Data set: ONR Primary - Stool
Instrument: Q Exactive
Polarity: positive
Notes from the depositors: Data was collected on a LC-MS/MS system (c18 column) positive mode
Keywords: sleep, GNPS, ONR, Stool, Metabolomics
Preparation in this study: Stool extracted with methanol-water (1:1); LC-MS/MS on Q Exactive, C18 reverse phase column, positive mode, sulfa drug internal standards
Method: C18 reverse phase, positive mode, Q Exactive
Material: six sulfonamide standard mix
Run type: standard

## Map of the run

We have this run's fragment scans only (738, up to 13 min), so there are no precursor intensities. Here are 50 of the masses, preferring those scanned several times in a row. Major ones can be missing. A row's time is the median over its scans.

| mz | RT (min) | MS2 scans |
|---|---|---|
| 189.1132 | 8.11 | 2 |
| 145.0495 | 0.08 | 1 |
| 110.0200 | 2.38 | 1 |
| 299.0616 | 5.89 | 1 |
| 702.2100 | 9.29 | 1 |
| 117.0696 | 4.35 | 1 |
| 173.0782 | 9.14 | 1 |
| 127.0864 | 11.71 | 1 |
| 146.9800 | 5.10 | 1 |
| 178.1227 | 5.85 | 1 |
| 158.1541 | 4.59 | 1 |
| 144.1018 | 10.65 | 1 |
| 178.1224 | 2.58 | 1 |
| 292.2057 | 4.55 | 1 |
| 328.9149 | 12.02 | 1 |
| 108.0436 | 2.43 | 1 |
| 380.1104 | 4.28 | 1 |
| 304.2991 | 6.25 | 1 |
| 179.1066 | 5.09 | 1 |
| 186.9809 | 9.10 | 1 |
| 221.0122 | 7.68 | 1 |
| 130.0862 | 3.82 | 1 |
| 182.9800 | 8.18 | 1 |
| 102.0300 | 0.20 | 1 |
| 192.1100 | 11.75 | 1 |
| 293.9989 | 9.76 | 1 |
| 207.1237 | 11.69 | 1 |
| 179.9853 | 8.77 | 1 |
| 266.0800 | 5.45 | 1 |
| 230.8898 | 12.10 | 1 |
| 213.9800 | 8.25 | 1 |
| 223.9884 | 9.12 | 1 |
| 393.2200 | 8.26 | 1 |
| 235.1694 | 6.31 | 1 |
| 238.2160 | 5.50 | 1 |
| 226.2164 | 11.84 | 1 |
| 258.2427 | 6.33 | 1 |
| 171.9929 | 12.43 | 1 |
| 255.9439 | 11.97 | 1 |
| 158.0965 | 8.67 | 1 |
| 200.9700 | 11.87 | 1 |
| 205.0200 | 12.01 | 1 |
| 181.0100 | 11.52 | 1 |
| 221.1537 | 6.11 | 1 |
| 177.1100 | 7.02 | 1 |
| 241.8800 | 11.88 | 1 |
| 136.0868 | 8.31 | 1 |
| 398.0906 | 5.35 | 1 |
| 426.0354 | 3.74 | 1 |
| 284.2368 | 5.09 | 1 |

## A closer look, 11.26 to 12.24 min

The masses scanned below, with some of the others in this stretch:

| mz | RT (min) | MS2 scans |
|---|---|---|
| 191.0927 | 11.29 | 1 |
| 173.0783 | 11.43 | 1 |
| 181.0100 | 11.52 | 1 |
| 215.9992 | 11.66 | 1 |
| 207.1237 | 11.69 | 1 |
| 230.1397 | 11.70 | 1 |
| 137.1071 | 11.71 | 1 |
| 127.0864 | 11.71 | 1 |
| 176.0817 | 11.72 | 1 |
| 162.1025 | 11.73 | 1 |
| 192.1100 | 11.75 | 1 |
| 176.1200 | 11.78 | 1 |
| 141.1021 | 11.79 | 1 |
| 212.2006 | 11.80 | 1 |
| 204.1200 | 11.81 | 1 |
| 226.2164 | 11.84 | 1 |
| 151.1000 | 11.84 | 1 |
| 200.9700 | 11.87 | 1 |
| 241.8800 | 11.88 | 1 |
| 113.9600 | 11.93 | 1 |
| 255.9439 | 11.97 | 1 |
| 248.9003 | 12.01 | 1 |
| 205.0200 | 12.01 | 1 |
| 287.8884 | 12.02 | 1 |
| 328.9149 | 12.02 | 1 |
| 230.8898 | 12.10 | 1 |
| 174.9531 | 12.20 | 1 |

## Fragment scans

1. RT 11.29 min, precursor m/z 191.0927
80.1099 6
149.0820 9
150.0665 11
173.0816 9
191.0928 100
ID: The ion is C9H11N4O+. Estimated probability 0.97.
Fragment ions:
- 191.0928: precursor
- 173.0816: C9H9N4+
- 150.0665: C7H8N3O+
- 149.0820: C7H9N4+

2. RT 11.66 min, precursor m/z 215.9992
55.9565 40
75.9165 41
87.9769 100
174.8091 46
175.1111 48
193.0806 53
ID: Likely inorganic or metal-containing ion. Estimated probability 0.65.

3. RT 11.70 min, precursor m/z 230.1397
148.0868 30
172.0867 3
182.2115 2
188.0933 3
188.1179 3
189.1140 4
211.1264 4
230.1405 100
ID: The ion is C12H16N5+. Estimated probability 1.00.
Fragment ions:
- 230.1405: precursor
- 189.1140: C10H13N4+
- 188.1179: C11H14N3+
- 188.0933: C9H10N5+
- 172.0867: C10H10N3+
- 148.0868: C8H10N3+

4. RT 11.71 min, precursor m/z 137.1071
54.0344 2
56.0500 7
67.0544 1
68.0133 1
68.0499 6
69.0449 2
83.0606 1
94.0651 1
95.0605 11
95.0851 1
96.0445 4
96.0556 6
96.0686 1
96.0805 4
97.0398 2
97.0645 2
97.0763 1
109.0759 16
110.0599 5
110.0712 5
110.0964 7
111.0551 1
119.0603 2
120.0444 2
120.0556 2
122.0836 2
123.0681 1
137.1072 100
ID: The ion is C8H13N2+. Estimated probability 0.98.
Fragment ions:
- 137.1072: precursor
- 122.0836: C7H10N2+•
- 110.0964: C7H12N+
- 109.0759: C6H9N2+
- 97.0763: C5H9N2+
- 96.0805: C6H10N+
- 95.0851: C7H11+
- 95.0605: C5H7N2+
- 94.0651: C6H8N+
- 83.0606: C4H7N2+
- 69.0449: C3H5N2+
- 68.0499: C4H6N+
- 67.0544: C5H7+
- 56.0500: C3H6N+
- 54.0344: C3H4N+
Structure candidates for C8H12N2 [M+H]+, most likely first:
- 2-ethyl-3,5-dimethylpyrazine, CCc1ncc(C)nc1C 14%
- 2,3,5,6-Tetramethylpyrazine, Cc1nc(C)c(C)nc1C 6%
- 3-Ethyl-2,5-dimethylpyrazine, CCc1nc(C)cnc1C 6%
- 2-Isopropyl-5-methylpyrazine, Cc1cnc(C(C)C)cn1 4%
- 5-Ethyl-2,3-dimethylpyrazine, CCc1cnc(C)c(C)n1 3%
- not listed 67%

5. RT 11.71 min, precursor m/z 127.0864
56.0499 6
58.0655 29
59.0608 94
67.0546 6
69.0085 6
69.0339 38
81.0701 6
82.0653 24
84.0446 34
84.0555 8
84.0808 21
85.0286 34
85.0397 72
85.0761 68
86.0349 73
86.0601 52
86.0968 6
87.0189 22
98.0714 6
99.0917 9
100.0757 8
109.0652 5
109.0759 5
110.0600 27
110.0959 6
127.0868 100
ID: The ion is C6H11N2O+. Estimated probability 1.00.
Fragment ions:
- 127.0868: precursor
- 110.0600: C6H8NO+
- 109.0759: C6H9N2+
- 100.0757: C5H10NO+
- 99.0917: C5H11N2+
- 86.0601: C4H8NO+
- 85.0761: C4H9N2+
- 85.0397: C3H5N2O+
- 84.0808: C5H10N+
- 84.0446: C4H6NO+
- 82.0653: C5H8N+
- 69.0339: C4H5O+
- 69.0085: C2HN2O+
- 67.0546: C5H7+
- 59.0608: C2H7N2+
- 58.0655: C3H8N+
- 56.0499: C3H6N+

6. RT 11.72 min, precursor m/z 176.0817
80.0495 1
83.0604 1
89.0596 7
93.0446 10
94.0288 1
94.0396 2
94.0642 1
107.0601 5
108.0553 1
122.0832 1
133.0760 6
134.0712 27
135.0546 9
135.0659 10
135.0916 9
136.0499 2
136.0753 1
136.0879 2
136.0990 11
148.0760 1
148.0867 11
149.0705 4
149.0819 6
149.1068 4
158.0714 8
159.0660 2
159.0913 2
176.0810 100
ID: The ion is C9H10N3O+. Estimated probability 0.99.
Fragment ions:
- 176.0810: precursor
- 158.0714: C9H8N3+
- 149.0705: C8H9N2O+
- 148.0867: C8H10N3+
- 136.0753: C8H10NO+
- 136.0499: C6H6N3O+
- 135.0546: C7H7N2O+
- 134.0712: C7H8N3+
- 133.0760: C8H9N2+
- 108.0553: C5H6N3+
- 107.0601: C6H7N2+
- 94.0642: C6H8N+
- 94.0396: C4H4N3+
- 94.0288: C5H4NO+
- 93.0446: C5H5N2+
- 83.0604: C4H7N2+
- 80.0495: C5H6N+

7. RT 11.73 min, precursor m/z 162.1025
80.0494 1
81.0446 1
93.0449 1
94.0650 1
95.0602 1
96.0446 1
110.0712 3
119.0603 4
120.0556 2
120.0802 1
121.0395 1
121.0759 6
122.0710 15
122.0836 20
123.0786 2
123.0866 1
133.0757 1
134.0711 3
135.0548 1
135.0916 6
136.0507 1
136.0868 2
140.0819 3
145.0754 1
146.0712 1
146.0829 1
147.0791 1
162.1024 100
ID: The ion is C9H12N3+. Estimated probability 1.00.
Fragment ions:
- 162.1024: precursor
- 146.0712: C8H8N3+
- 145.0754: C9H9N2+
- 136.0868: C7H10N3+
- 135.0916: C8H11N2+
- 134.0711: C7H8N3+
- 123.0786: C6H9N3+•
- 122.0836: C7H10N2+•
- 122.0710: C6H8N3+
- 121.0759: C7H9N2+
- 120.0556: C6H6N3+
- 119.0603: C7H7N2+
- 110.0712: C5H8N3+
- 94.0650: C6H8N+
- 80.0494: C5H6N+

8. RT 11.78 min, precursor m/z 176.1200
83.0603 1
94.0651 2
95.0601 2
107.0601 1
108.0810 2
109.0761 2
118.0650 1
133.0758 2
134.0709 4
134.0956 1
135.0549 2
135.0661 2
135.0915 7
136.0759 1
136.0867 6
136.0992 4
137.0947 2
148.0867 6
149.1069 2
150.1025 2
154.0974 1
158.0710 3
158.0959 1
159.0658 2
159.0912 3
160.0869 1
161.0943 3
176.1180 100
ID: The ion is C10H14N3+. Estimated probability 0.92.
Fragment ions:
- 176.1180: precursor
- 161.0943: C9H11N3+•
- 160.0869: C9H10N3+
- 159.0912: C10H11N2+
- 150.1025: C8H12N3+
- 149.1069: C9H13N2+
- 148.0867: C8H10N3+
- 137.0947: C7H11N3+•
- 136.0992: C8H12N2+•
- 136.0867: C7H10N3+
- 135.0915: C8H11N2+
- 134.0956: C9H12N+
- 134.0709: C7H8N3+
- 133.0758: C8H9N2+
- 118.0650: C8H8N+
- 109.0761: C6H9N2+
- 108.0810: C7H10N+
- 107.0601: C6H7N2+
- 95.0601: C5H7N2+
- 94.0651: C6H8N+
- 83.0603: C4H7N2+

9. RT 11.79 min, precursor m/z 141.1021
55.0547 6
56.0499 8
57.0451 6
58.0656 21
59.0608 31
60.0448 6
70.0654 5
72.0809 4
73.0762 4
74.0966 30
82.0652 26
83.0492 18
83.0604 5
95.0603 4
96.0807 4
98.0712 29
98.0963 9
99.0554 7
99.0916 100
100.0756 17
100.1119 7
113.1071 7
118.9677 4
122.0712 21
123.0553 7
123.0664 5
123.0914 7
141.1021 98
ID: The ion is C7H13N2O+. Estimated probability 1.00.
Fragment ions:
- 141.1021: precursor
- 123.0914: C7H11N2+
- 113.1071: C6H13N2+
- 100.0756: C5H10NO+
- 99.0916: C5H11N2+
- 99.0554: C4H7N2O+
- 98.0963: C6H12N+
- 83.0604: C4H7N2+
- 83.0492: C5H7O+
- 82.0652: C5H8N+
- 74.0966: C4H12N+
- 73.0762: C3H9N2+
- 72.0809: C4H10N+
- 70.0654: C4H8N+
- 60.0448: C2H6NO+
- 59.0608: C2H7N2+
- 58.0656: C3H8N+
- 57.0451: C2H5N2+
- 56.0499: C3H6N+
- 55.0547: C4H7+

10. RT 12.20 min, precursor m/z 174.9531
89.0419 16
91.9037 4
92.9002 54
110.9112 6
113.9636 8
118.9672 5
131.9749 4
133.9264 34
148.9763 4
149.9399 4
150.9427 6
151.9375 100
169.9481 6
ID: Likely inorganic or metal-containing ion. Estimated probability 0.80.

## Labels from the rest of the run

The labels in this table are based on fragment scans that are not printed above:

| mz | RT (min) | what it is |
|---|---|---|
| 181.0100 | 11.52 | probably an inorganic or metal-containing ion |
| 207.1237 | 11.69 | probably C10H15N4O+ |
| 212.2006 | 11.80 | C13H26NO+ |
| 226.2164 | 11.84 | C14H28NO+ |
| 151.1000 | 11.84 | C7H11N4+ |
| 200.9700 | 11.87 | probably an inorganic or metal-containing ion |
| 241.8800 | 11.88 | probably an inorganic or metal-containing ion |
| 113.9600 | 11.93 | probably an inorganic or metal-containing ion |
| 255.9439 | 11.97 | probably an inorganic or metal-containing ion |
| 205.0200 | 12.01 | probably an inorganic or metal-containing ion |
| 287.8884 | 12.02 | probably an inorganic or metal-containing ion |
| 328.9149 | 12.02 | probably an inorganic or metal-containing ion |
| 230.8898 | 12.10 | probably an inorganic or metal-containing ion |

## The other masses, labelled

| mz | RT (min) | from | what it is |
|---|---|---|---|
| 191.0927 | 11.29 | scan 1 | C9H11N4O+ |
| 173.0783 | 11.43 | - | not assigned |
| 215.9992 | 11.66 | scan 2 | probably an inorganic or metal-containing ion |
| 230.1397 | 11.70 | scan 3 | C12H16N5+ |
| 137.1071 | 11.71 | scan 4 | C8H13N2+ |
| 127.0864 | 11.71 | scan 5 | C6H11N2O+ |
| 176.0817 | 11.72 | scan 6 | C9H10N3O+ |
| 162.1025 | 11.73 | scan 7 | C9H12N3+ |
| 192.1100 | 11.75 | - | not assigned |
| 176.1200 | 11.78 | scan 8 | C10H14N3+ |
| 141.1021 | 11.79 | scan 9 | C7H13N2O+ |
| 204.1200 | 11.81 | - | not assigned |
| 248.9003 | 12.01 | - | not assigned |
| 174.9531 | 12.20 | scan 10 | probably an inorganic or metal-containing ion |